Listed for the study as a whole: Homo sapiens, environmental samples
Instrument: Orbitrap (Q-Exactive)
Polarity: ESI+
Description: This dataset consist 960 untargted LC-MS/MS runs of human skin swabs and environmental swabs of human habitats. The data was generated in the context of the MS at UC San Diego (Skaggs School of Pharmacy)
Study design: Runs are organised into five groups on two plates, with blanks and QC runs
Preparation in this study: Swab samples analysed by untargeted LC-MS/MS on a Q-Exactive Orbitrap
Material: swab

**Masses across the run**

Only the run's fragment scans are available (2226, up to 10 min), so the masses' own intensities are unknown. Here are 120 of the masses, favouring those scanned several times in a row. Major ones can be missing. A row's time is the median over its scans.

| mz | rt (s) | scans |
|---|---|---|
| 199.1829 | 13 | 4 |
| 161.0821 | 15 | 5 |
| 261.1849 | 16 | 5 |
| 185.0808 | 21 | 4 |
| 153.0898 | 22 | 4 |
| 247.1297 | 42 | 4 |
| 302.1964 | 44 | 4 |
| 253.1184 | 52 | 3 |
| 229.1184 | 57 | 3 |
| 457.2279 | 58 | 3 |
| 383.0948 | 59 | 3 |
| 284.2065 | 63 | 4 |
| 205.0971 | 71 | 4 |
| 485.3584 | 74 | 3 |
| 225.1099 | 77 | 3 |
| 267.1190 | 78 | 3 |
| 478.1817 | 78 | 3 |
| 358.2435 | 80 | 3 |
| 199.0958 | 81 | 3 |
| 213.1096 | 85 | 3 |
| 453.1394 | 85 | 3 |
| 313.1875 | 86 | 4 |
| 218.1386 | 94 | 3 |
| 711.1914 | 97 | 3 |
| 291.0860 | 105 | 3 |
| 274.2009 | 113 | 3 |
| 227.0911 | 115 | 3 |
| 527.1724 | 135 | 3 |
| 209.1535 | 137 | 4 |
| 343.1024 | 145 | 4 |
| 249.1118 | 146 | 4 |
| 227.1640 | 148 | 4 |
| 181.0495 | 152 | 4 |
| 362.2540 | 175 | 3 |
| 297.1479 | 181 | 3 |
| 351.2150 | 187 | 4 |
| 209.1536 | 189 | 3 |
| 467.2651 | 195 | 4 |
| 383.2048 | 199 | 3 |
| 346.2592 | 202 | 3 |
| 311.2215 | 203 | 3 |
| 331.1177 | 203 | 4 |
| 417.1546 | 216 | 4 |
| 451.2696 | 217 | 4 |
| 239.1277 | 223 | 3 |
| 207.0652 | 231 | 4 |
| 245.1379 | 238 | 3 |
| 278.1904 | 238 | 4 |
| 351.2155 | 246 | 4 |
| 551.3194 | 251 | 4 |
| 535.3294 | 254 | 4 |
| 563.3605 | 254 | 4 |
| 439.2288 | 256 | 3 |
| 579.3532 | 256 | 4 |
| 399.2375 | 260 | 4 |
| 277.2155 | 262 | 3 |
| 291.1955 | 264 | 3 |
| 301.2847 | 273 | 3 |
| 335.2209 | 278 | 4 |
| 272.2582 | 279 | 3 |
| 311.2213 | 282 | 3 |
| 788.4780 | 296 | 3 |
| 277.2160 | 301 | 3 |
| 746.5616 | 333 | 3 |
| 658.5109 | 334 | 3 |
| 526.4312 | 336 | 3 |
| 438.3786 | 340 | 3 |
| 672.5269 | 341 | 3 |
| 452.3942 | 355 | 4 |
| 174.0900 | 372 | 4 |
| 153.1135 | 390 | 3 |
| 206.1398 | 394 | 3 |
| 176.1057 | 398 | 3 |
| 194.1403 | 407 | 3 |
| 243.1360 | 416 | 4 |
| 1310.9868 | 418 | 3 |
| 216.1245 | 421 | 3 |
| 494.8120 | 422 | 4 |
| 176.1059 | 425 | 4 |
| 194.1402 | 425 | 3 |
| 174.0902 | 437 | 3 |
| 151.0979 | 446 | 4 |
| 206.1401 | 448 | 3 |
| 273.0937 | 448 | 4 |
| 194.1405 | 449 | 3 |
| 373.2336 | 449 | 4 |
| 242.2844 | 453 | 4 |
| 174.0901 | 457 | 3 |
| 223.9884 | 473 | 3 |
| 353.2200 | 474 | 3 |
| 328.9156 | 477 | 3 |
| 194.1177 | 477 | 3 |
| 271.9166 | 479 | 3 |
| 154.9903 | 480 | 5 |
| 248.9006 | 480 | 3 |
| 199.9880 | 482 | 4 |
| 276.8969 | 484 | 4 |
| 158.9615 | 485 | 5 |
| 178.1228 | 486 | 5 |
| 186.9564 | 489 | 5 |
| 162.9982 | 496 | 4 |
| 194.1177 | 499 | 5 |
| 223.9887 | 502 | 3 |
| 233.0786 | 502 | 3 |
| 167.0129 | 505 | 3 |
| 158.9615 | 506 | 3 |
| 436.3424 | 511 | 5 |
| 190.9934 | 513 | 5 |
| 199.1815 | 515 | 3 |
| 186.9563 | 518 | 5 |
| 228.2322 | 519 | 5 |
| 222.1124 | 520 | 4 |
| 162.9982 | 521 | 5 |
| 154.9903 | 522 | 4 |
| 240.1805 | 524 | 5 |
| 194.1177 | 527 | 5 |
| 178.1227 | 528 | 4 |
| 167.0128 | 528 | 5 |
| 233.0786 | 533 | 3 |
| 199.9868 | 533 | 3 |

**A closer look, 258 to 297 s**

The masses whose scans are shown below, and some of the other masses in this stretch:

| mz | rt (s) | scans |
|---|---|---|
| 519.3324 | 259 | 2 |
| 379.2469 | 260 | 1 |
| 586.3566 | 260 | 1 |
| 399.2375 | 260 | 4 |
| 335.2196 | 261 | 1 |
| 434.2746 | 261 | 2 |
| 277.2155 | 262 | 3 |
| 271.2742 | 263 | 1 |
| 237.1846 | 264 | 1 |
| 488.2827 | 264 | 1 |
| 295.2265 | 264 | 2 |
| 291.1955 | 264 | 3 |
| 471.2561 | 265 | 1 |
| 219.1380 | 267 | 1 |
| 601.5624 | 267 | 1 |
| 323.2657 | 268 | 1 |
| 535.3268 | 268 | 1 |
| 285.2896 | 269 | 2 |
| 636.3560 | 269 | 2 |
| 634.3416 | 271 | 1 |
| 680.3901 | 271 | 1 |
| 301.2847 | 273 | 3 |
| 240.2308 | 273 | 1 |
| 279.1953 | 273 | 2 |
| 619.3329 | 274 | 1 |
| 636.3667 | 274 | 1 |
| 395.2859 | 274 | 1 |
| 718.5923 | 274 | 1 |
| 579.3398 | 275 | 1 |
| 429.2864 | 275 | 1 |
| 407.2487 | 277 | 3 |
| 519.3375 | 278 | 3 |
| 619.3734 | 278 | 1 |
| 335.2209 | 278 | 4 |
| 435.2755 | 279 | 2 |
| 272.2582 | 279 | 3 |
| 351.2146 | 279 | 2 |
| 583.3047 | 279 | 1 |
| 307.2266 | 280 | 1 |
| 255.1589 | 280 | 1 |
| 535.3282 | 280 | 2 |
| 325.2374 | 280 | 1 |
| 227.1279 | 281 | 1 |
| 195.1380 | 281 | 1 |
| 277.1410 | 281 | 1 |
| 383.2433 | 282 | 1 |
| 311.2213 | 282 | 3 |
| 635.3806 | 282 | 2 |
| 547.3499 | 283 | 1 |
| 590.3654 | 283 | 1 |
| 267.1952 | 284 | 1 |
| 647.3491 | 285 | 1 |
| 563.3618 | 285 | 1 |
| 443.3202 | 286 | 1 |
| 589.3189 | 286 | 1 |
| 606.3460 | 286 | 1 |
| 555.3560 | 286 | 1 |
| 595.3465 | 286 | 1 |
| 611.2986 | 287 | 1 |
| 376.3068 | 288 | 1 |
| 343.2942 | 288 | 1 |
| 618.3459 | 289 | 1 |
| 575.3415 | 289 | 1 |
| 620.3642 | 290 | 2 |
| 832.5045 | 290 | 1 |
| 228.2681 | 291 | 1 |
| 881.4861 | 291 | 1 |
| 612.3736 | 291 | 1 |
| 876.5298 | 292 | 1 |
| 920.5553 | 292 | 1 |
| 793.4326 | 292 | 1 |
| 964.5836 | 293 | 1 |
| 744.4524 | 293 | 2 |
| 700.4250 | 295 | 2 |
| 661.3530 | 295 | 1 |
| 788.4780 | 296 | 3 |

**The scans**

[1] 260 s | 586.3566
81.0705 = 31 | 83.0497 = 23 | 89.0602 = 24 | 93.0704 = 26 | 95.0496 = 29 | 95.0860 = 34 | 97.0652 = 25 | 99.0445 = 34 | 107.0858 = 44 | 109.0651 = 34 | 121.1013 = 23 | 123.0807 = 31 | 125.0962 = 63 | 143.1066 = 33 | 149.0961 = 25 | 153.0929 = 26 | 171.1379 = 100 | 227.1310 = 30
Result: Fragments with one fitting formula: 149.0961 C10H13O+, 143.1066 C8H15O2+, 125.0962 C8H13O+, 121.1013 C9H13+, 109.0651 C7H9O+, 107.0858 C8H11+, 99.0445 C5H7O2+, 97.0652 C6H9O+, 95.0860 C7H11+, 95.0496 C6H7O+, 93.0704 C7H9+, 89.0602 C4H9O2+, 83.0497 C5H7O+, 81.0705 C6H9+. Tentative formulas, best first: C30H52NO10+ 0.39. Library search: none.

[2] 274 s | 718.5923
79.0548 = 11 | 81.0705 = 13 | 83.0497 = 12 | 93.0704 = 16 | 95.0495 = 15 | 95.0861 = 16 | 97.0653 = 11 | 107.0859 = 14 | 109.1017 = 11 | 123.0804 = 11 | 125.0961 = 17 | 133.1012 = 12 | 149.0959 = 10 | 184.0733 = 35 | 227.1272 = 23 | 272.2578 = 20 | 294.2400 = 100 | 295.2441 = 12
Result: Fragments with one fitting formula: 133.1012 C10H13+, 125.0961 C8H13O+, 109.1017 C8H13+, 107.0859 C8H11+, 97.0653 C6H9O+, 95.0861 C7H11+, 95.0495 C6H7O+, 93.0704 C7H9+, 83.0497 C5H7O+, 81.0705 C6H9+, 79.0548 C6H7+. No formula scored well. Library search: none.

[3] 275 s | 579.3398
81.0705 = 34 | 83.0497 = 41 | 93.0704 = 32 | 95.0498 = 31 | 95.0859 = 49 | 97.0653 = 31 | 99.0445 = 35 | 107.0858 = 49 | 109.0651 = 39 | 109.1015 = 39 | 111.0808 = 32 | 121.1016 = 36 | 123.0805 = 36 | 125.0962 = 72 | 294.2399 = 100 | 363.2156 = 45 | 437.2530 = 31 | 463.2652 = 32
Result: Fragments with one fitting formula: 125.0962 C8H13O+, 121.1016 C9H13+, 111.0808 C7H11O+, 109.1015 C8H13+, 109.0651 C7H9O+, 107.0858 C8H11+, 99.0445 C5H7O2+, 97.0653 C6H9O+, 95.0859 C7H11+, 95.0498 C6H7O+, 93.0704 C7H9+, 83.0497 C5H7O+, 81.0705 C6H9+. No formula scored well. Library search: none.

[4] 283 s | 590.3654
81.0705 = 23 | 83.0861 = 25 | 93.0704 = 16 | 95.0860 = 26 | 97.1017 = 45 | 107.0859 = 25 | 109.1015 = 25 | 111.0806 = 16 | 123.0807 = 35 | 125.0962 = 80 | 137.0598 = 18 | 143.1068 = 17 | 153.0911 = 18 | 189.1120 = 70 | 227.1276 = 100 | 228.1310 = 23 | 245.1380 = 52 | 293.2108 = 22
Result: Tentative composition C26H57NO11P+. This ion alone may not settle the call. Confidence 0.61.
Peak assignments:
81.0705 C6H9+
83.0861 C6H11+
93.0704 C7H9+
95.0860 C7H11+
97.1017 C7H13+
107.0859 C8H11+
109.1015 C8H13+
111.0806 C7H11O+
125.0962 C8H13O+
137.0598 C8H9O2+
143.1068 C8H15O2+
153.0911 C9H13O2+
189.1120 C9H17O4+
227.1276 C12H19O4+
245.1380 C12H21O5+
293.2108 C18H29O3+

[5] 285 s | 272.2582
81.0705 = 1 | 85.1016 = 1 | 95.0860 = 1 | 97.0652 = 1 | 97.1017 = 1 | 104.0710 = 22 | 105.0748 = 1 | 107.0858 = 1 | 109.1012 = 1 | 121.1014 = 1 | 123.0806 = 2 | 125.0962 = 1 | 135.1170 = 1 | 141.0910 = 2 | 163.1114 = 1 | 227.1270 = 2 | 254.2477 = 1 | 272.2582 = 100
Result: Composition C16H34NO2+; not identified further. Confidence 1.00.
Possible structures for C16H33NO2 [M+H]+ (probability):
2-(Dodecyldimethylammonio)acetate, CCCCCCCCCCCC[N+](C)(C)CC(=O)[O-]: 22%
other: 78%
Peak assignments:
81.0705 C6H9+
85.1016 C6H13+
95.0860 C7H11+
97.0652 C6H9O+
104.0710 C4H10NO2+
109.1012 C8H13+
141.0910 C8H13O2+
254.2477 C16H32NO+ (H2O lost)
272.2582 C16H34NO2+ precursor

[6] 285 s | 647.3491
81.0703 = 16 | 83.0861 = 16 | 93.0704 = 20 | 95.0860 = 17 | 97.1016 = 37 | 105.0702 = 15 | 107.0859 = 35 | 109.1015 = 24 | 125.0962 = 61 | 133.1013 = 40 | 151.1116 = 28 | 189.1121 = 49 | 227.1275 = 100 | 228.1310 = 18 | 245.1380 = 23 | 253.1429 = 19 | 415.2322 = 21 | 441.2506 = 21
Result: Fragments with one fitting formula: 133.1013 C10H13+, 125.0962 C8H13O+, 109.1015 C8H13+, 107.0859 C8H11+, 105.0702 C8H9+, 97.1016 C7H13+, 95.0860 C7H11+, 93.0704 C7H9+, 83.0861 C6H11+, 81.0703 C6H9+. No formula scored well. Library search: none.

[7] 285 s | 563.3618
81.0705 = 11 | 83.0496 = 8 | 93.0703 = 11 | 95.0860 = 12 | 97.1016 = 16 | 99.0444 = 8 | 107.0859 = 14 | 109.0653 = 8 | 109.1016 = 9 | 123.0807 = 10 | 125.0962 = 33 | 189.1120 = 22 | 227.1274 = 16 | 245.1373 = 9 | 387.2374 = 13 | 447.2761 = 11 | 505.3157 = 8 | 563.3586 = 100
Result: Fragments with one fitting formula: 125.0962 C8H13O+, 109.1016 C8H13+, 109.0653 C7H9O+, 107.0859 C8H11+, 99.0444 C5H7O2+, 97.1016 C7H13+, 95.0860 C7H11+, 93.0703 C7H9+, 83.0496 C5H7O+, 81.0705 C6H9+. No formula scored well. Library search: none.

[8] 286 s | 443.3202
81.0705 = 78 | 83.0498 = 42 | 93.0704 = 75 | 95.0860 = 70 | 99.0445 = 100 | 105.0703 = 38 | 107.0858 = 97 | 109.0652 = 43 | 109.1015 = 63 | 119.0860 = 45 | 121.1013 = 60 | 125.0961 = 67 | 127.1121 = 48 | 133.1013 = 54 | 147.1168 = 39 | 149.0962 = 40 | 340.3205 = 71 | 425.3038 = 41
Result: Fragments with one fitting formula: 149.0962 C10H13O+, 147.1168 C11H15+, 133.1013 C10H13+, 127.1121 C8H15O+, 125.0961 C8H13O+, 121.1013 C9H13+, 119.0860 C9H11+, 109.1015 C8H13+, 109.0652 C7H9O+, 107.0858 C8H11+, 105.0703 C8H9+, 99.0445 C5H7O2+, 95.0860 C7H11+, 93.0704 C7H9+, 83.0498 C5H7O+, 81.0705 C6H9+. No formula scored well. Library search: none.

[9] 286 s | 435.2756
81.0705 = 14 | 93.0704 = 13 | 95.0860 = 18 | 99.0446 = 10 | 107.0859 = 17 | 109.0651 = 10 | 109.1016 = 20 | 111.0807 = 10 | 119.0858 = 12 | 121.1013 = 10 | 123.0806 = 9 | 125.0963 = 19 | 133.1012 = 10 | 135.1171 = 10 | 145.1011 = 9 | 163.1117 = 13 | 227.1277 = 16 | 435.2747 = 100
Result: Composition C25H39O6+; not identified further. Confidence 0.99.
Peak assignments:
81.0705 C6H9+
93.0704 C7H9+
95.0860 C7H11+
99.0446 C5H7O2+
107.0859 C8H11+
109.0651 C7H9O+
109.1016 C8H13+
111.0807 C7H11O+
119.0858 C9H11+
121.1013 C9H13+
125.0963 C8H13O+
133.1012 C10H13+
135.1171 C10H15+
145.1011 C11H13+
163.1117 C11H15O+
227.1277 C12H19O4+
435.2747 C25H39O6+ precursor

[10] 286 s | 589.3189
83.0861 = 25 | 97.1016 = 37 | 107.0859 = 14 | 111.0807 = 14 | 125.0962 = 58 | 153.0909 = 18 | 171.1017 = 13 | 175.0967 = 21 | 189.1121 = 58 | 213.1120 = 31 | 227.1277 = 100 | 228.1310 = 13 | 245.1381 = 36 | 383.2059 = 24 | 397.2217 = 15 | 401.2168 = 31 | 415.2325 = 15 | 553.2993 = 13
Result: Tentative composition C29H49O12+.
Peak assignments:
83.0861 C6H11+
97.1016 C7H13+
107.0859 C8H11+
111.0807 C7H11O+
125.0962 C8H13O+
153.0909 C9H13O2+
171.1017 C9H15O3+
175.0967 C8H15O4+
189.1121 C9H17O4+
213.1120 C11H17O4+
227.1277 C12H19O4+
245.1381 C12H21O5+
383.2059 C20H31O7+
397.2217 C21H33O7+
401.2168 C20H33O8+
415.2325 C21H35O8+
553.2993 C29H45O10+ (2 H2O lost)

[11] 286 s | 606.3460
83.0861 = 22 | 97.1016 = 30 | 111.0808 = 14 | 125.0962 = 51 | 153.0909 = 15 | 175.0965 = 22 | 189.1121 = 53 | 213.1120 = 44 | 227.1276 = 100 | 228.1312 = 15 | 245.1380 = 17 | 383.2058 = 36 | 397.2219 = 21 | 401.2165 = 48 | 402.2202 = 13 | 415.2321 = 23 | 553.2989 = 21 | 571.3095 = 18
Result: Tentative composition C29H52NO12+.
Peak assignments:
83.0861 C6H11+
97.1016 C7H13+
111.0808 C7H11O+
125.0962 C8H13O+
153.0909 C9H13O2+
175.0965 C8H15O4+
189.1121 C9H17O4+
213.1120 C11H17O4+
227.1276 C12H19O4+
245.1380 C12H21O5+
383.2058 C20H31O7+
397.2219 C21H33O7+
401.2165 C20H33O8+
415.2321 C21H35O8+
553.2989 C29H45O10+ (2 H2O + NH3 lost)
571.3095 C29H47O11+ (H2O + NH3 lost)

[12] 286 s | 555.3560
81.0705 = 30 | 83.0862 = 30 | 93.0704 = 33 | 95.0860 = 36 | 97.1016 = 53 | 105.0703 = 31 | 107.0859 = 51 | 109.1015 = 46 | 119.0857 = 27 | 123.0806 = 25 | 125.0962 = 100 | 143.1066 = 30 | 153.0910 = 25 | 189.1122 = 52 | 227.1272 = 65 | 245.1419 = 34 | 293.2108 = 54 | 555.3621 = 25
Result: Fragments with one fitting formula: 143.1066 C8H15O2+, 125.0962 C8H13O+, 119.0857 C9H11+, 109.1015 C8H13+, 107.0859 C8H11+, 105.0703 C8H9+, 97.1016 C7H13+, 95.0860 C7H11+, 93.0704 C7H9+, 83.0862 C6H11+, 81.0705 C6H9+. No formula scored well. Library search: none.

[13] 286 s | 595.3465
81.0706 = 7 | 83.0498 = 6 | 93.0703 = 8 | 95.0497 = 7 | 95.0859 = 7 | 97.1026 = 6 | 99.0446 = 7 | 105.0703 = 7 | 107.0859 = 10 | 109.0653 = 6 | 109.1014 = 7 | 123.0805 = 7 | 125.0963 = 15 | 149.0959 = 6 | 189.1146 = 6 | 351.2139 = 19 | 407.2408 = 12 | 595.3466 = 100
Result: Tentative composition C32H51O10+. This ion alone may not settle the call. Confidence 0.54.
Peak assignments:
81.0706 C6H9+
83.0498 C5H7O+
93.0703 C7H9+
95.0497 C6H7O+
95.0859 C7H11+
99.0446 C5H7O2+
105.0703 C8H9+
107.0859 C8H11+
109.0653 C7H9O+
109.1014 C8H13+
125.0963 C8H13O+
149.0959 C10H13O+
595.3466 C32H51O10+ precursor

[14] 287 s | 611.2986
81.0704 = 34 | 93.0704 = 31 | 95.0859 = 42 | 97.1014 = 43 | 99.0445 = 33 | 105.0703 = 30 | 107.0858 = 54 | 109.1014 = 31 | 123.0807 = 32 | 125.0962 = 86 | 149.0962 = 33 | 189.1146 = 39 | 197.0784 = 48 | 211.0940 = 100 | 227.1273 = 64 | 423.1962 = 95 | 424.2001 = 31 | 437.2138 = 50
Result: Fragments with one fitting formula: 149.0962 C10H13O+, 125.0962 C8H13O+, 109.1014 C8H13+, 107.0858 C8H11+, 105.0703 C8H9+, 99.0445 C5H7O2+, 97.1014 C7H13+, 95.0859 C7H11+, 93.0704 C7H9+, 81.0704 C6H9+. No formula scored well. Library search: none.

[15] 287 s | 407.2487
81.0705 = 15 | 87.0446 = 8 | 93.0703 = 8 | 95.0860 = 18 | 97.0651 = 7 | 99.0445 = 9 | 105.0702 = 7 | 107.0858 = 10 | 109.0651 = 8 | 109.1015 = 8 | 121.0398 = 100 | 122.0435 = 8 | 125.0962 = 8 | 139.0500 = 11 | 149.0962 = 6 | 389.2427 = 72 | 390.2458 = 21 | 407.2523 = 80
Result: Fragments with one fitting formula: 149.0962 C10H13O+, 139.0500 C6H7N2O2+, 125.0962 C8H13O+, 109.1015 C8H13+, 109.0651 C7H9O+, 107.0858 C8H11+, 105.0702 C8H9+, 99.0445 C5H7O2+, 97.0651 C6H9O+, 95.0860 C7H11+, 93.0703 C7H9+, 87.0446 C4H7O2+, 81.0705 C6H9+. No formula scored well. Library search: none.

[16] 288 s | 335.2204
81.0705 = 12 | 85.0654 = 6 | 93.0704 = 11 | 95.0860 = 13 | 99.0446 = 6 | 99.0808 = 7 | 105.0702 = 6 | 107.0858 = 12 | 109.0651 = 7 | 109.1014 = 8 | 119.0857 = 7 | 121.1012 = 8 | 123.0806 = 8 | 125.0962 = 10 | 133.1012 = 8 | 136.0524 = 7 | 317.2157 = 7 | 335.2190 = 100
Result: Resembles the [M+H-H2O]+ spectrum of FA 18:3;O2 (m/z 293.2111); the precursor differs by +C2H2O. That gives C20H31O4+. The formula is firmer than the structure.
Peak assignments:
81.0705 C6H9+
85.0654 C5H9O+
93.0704 C7H9+
95.0860 C7H11+
99.0446 C5H7O2+
105.0702 C8H9+
107.0858 C8H11+
109.0651 C7H9O+
109.1014 C8H13+
119.0857 C9H11+
121.1012 C9H13+
125.0962 C8H13O+
133.1012 C10H13+
335.2190 C20H31O4+ precursor

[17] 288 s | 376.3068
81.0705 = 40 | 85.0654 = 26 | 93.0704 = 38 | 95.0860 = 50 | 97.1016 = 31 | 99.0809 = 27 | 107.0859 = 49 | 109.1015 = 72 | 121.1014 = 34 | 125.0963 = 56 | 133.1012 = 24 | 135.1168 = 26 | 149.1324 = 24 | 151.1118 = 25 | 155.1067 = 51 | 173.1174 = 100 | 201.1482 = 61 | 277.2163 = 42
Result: C20H42NO5+; most likely C20H38O5 as [M+NH4]+. No structure assigned. Confidence 0.88.
Peak assignments:
81.0705 C6H9+
85.0654 C5H9O+
93.0704 C7H9+
95.0860 C7H11+
97.1016 C7H13+
99.0809 C6H11O+
107.0859 C8H11+
109.1015 C8H13+
121.1014 C9H13+
125.0963 C8H13O+
133.1012 C10H13+
135.1168 C10H15+
149.1324 C11H17+
151.1118 C10H15O+
155.1067 C9H15O2+
173.1174 C9H17O3+
201.1482 C11H21O3+
277.2163 C18H29O2+

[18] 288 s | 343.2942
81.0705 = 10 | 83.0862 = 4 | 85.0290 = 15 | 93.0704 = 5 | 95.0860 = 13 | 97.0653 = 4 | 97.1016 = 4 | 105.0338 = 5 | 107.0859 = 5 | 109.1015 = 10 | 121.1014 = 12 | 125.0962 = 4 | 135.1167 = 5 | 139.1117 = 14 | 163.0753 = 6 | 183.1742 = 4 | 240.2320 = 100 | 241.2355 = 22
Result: Tentative composition C19H39N2O3+. Confidence 0.89. Class: Carboxylic acids and derivatives.
Peak assignments:
81.0705 C6H9+
83.0862 C6H11+
85.0290 C4H5O2+
93.0704 C7H9+
95.0860 C7H11+
105.0338 C7H5O+
107.0859 C8H11+
109.1015 C8H13+
121.1014 C9H13+
135.1167 C10H15+
139.1117 C9H15O+
163.0753 C10H11O2+
183.1742 C12H23O+
240.2320 C15H30NO+

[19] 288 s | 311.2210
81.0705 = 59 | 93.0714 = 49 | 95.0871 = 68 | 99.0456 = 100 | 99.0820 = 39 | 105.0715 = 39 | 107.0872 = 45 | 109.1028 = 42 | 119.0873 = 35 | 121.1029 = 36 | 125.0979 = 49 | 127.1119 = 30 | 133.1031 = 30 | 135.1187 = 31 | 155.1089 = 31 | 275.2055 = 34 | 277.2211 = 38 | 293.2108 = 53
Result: Composition C18H31O4+; not identified further. This scan alone may not settle the call. Much of the strong signal is not assigned to this ion.

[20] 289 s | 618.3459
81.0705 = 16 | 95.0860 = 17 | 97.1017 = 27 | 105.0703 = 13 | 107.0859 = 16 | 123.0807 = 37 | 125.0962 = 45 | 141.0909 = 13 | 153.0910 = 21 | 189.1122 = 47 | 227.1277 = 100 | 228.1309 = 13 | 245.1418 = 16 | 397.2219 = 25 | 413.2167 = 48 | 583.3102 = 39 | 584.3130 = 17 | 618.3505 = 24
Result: Losses from the precursor: H2O + NH3 to 583.3102. Fragments with one fitting formula: 141.0909 C8H13O2+, 125.0962 C8H13O+, 107.0859 C8H11+, 105.0703 C8H9+, 97.1017 C7H13+, 95.0860 C7H11+, 81.0705 C6H9+. Tentative formulas, best first: C30H52NO12+ 0.13. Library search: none.

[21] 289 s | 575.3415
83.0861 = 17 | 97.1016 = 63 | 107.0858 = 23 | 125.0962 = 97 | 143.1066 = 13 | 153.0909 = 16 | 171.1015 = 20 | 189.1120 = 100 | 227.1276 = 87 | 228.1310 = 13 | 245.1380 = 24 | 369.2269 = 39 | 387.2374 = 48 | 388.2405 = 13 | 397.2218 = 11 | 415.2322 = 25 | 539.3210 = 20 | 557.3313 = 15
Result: Tentative composition C29H51O11+.
Peak assignments:
83.0861 C6H11+
97.1016 C7H13+
107.0858 C8H11+
125.0962 C8H13O+
143.1066 C8H15O2+
153.0909 C9H13O2+
171.1015 C9H15O3+
189.1120 C9H17O4+
227.1276 C12H19O4+
245.1380 C12H21O5+
369.2269 C20H33O6+
387.2374 C20H35O7+
397.2218 C21H33O7+
415.2322 C21H35O8+
539.3210 C29H47O9+ (2 H2O lost)
557.3313 C29H49O10+ (H2O lost)

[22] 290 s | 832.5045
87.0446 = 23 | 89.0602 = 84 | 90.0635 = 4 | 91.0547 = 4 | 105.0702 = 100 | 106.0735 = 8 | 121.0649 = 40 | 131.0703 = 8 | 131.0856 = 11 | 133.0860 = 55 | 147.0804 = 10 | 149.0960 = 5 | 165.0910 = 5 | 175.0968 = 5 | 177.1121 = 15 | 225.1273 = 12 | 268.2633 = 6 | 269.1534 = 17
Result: C42H74NO15+; most likely C42H70O15 as [M+NH4]+. No structure assigned. Confidence 0.82.
Peak assignments:
87.0446 C4H7O2+
89.0602 C4H9O2+
105.0702 C8H9+
121.0649 C8H9O+
131.0703 C6H11O3+
131.0856 C10H11+
133.0860 C6H13O3+
147.0804 C10H11O+
149.0960 C10H13O+
165.0910 C10H13O2+
175.0968 C8H15O4+
177.1121 C8H17O4+
225.1273 C16H17O+
268.2633 C17H34NO+
269.1534 C18H21O2+

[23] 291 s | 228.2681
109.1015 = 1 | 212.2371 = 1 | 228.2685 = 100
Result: Composition C15H34N+; not identified further.

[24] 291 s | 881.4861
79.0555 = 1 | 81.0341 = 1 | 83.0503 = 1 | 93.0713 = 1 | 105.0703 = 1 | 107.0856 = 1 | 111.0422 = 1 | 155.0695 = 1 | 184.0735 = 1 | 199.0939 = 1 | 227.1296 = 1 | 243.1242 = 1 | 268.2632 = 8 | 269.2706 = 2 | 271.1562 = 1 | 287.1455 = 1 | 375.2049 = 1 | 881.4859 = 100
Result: Tentative composition C44H74NaO16+. This ion alone may not settle the call.

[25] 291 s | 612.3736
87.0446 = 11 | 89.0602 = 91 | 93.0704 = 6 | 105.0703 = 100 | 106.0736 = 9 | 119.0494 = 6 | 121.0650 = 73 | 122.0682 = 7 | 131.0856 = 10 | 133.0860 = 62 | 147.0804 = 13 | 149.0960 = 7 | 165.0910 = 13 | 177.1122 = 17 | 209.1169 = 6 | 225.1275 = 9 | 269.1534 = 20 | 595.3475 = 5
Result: C32H54NO10+; most likely C32H50O10 as [M+NH4]+. No structure assigned. Confidence 0.90.
Possible structures for C32H50O10 [M+NH4]+ (probability):
CC(c1ccccc1)c1ccc(OCCOCCOCCOCCOCCOCCOCCOCCOCCO)cc1 (in silico): 9%
OCCOCCOCCOCCOCCOCCOCCOCCOCCOc1ccccc1CCc1ccccc1 (in silico): 3%
other: 88%
Peak assignments:
87.0446 C4H7O2+
89.0602 C4H9O2+
93.0704 C7H9+
105.0703 C8H9+
119.0494 C8H7O+
121.0650 C8H9O+
131.0856 C10H11+
133.0860 C6H13O3+
147.0804 C10H11O+
149.0960 C10H13O+
165.0910 C10H13O2+
177.1122 C8H17O4+
209.1169 C12H17O3+
225.1275 C16H17O+
269.1534 C18H21O2+
595.3475 C32H51O10+ (NH3 lost)

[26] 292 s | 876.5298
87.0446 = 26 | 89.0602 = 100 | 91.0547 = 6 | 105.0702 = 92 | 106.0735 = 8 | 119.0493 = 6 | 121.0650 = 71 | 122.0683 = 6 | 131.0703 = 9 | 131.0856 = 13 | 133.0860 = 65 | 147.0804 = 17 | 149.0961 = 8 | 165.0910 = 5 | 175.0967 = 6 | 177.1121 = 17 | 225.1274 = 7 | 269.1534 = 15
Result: C44H78NO16+; most likely C44H74O16 as [M+NH4]+. No structure assigned. Confidence 0.75.
Peak assignments:
87.0446 C4H7O2+
89.0602 C4H9O2+
91.0547 C7H7+
105.0702 C8H9+
119.0493 C8H7O+
121.0650 C8H9O+
131.0703 C6H11O3+
131.0856 C10H11+
133.0860 C6H13O3+
147.0804 C10H11O+
149.0961 C10H13O+
165.0910 C10H13O2+
175.0967 C8H15O4+
177.1121 C8H17O4+
225.1274 C16H17O+
269.1534 C18H21O2+

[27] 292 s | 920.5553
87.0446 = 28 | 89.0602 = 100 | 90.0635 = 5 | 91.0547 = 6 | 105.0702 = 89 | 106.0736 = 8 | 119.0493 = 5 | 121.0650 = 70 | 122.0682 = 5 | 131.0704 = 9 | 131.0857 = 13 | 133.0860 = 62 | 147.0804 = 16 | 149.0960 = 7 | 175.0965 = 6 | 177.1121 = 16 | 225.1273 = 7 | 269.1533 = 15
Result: C46H82NO17+; most likely C46H78O17 as [M+NH4]+. No structure assigned. Confidence 0.78.
Peak assignments:
87.0446 C4H7O2+
89.0602 C4H9O2+
91.0547 C7H7+
105.0702 C8H9+
119.0493 C8H7O+
121.0650 C8H9O+
131.0704 C6H11O3+
131.0857 C10H11+
133.0860 C6H13O3+
147.0804 C10H11O+
149.0960 C10H13O+
175.0965 C8H15O4+
177.1121 C8H17O4+
225.1273 C16H17O+
269.1533 C18H21O2+

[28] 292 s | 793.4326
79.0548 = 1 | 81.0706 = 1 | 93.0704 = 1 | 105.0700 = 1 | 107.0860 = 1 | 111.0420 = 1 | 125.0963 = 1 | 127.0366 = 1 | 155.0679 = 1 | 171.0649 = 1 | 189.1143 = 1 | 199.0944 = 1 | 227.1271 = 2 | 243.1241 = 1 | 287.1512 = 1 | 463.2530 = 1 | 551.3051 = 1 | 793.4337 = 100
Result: C40H66NaO14+; most likely C40H66O14 as [M+Na]+. No structure assigned. This ion alone may not settle the call. Confidence 0.73.
Peak assignments:
79.0548 C6H7+
81.0706 C6H9+
93.0704 C7H9+
105.0700 C8H9+
107.0860 C8H11+
111.0420 C4H8NaO2+
125.0963 C8H13O+
127.0366 C4H8NaO3+
155.0679 C6H12NaO3+
171.0649 C8H11O4+
199.0944 C8H16NaO4+
227.1271 C12H19O4+
793.4337 C40H66NaO14+ precursor

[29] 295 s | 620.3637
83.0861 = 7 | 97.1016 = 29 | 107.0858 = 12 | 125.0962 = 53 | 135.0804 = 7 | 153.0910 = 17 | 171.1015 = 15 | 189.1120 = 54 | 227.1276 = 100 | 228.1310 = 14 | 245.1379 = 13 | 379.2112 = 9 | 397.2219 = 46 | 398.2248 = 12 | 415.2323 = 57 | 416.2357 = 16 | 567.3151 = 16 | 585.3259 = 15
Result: Tentative composition C30H54NO12+.
Peak assignments:
83.0861 C6H11+
97.1016 C7H13+
107.0858 C8H11+
125.0962 C8H13O+
153.0910 C9H13O2+
171.1015 C9H15O3+
189.1120 C9H17O4+
227.1276 C12H19O4+
245.1379 C12H21O5+
397.2219 C21H33O7+
415.2323 C21H35O8+
567.3151 C30H47O10+ (2 H2O + NH3 lost)
585.3259 C30H49O11+ (H2O + NH3 lost)

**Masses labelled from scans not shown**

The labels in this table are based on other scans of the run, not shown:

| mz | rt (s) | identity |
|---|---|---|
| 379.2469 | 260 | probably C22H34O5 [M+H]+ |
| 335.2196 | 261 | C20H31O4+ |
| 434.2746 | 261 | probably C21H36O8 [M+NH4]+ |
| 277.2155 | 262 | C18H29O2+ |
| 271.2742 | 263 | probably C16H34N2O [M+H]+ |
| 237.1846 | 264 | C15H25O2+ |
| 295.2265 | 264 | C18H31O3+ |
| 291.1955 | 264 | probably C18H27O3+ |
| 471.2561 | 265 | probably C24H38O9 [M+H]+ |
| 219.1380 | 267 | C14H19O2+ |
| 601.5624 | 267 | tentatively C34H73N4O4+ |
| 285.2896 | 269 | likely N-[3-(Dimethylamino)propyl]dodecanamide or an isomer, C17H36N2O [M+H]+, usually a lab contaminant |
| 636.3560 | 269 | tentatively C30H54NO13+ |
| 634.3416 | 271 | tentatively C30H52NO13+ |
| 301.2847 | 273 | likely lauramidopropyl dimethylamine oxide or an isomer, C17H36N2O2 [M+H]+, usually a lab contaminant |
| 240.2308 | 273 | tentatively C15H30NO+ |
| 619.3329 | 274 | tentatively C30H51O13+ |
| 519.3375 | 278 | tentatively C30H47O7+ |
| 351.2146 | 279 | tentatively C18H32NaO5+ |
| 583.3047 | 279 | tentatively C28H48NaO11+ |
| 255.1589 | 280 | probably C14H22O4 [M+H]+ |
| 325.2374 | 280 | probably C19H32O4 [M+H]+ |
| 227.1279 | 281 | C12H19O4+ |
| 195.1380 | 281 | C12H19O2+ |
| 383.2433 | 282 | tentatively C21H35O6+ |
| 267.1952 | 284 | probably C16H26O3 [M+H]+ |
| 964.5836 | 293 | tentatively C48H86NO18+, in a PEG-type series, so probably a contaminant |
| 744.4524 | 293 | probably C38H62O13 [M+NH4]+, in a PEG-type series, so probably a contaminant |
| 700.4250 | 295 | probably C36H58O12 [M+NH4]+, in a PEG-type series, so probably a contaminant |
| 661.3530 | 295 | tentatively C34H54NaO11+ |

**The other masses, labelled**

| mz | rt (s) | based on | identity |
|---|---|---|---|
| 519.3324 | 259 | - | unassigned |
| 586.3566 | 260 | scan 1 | unassigned |
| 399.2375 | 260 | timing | probably [M+H-H2O]+ of the molecule that gives 434.2746 (C21H36O8) |
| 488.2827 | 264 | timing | probably [M+NH4]+ of the molecule that gives 471.2561 (C24H38O9) |
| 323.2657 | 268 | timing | probably [M+Na]+ of the molecule that gives 301.2847 (likely lauramidopropyl dimethylamine oxide or an isomer), usually a lab contaminant |
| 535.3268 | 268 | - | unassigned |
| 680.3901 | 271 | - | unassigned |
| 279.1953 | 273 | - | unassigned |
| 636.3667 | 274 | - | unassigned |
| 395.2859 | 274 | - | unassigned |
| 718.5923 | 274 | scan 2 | unassigned |
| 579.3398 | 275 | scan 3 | unassigned |
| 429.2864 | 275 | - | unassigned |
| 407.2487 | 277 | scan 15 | unassigned |
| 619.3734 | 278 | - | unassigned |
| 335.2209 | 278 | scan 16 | C20H31O4+ |
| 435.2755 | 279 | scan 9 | C25H39O6+ |
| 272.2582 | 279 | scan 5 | C16H34NO2+ |
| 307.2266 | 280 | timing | probably [M+H-H2O]+ of the molecule that gives 325.2374 (C19H32O4) |
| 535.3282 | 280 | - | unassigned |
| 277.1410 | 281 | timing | probably [M+Na]+ of the molecule that gives 255.1589 (C14H22O4) |
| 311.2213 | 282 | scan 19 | probably C18H31O4+ (the spectrum may be mixed) |
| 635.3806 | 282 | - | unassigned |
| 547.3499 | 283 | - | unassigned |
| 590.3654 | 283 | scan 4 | tentatively C26H57NO11P+ |
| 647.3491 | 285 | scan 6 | unassigned |
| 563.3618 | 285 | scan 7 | unassigned |
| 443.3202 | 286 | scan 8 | unassigned |
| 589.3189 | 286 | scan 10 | tentatively C29H49O12+ |
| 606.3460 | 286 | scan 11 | tentatively C29H52NO12+ |
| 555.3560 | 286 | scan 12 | unassigned |
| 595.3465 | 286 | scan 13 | tentatively C32H51O10+ |
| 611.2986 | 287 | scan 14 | unassigned |
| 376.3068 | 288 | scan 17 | probably C20H38O5 [M+NH4]+ |
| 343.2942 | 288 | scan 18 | tentatively C19H39N2O3+ |
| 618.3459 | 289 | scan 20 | unassigned |
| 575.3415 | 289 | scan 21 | tentatively C29H51O11+ |
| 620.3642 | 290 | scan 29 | tentatively C30H54NO12+ |
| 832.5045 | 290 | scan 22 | probably C42H70O15 [M+NH4]+, in a PEG-type series, so probably a contaminant |
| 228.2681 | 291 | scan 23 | probably C15H34N+ |
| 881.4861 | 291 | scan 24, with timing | probably [M+Na]+ of the molecule that gives 876.5298 (C44H74O16), in a PEG-type series, so probably a contaminant |
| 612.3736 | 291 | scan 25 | probably C32H50O10 [M+NH4]+, in a PEG-type series, so probably a contaminant |
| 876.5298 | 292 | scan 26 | probably C44H74O16 [M+NH4]+, in a PEG-type series, so probably a contaminant |
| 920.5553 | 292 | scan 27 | probably C46H78O17 [M+NH4]+, in a PEG-type series, so probably a contaminant |
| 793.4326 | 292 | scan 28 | probably C40H66O14 [M+Na]+ |
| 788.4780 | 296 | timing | probably [M+NH4]+ of the molecule that gives 793.4326 (C40H66O14) |

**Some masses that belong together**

- At 261 s, 2 masses probably come from one molecule, C21H36O8: 434.2746 [M+NH4]+ and 399.2375 [M+H-H2O]+.
- At 265 s, 2 masses probably come from one molecule, C24H38O9: 471.2561 [M+H]+ and 488.2827 [M+NH4]+.
- At 273 s, 2 masses probably come from one molecule, likely lauramidopropyl dimethylamine oxide or an isomer (C17H36N2O2), usually a lab contaminant: 301.2847 [M+H]+ and 323.2657 [M+Na]+.
- At 280 s, 2 masses probably come from one molecule, C14H22O4: 255.1589 [M+H]+ and 277.1410 [M+Na]+.
- At 280 s, 2 masses probably come from one molecule, C19H32O4: 325.2374 [M+H]+ and 307.2266 [M+H-H2O]+.
- At 292 s, 2 masses probably come from one molecule, C44H74O16, in a PEG-type series, so probably a contaminant: 876.5298 [M+NH4]+ and 881.4861 [M+Na]+.
- At 292 s, 2 masses probably come from one molecule, C40H66O14: 793.4326 [M+Na]+ and 788.4780 [M+NH4]+.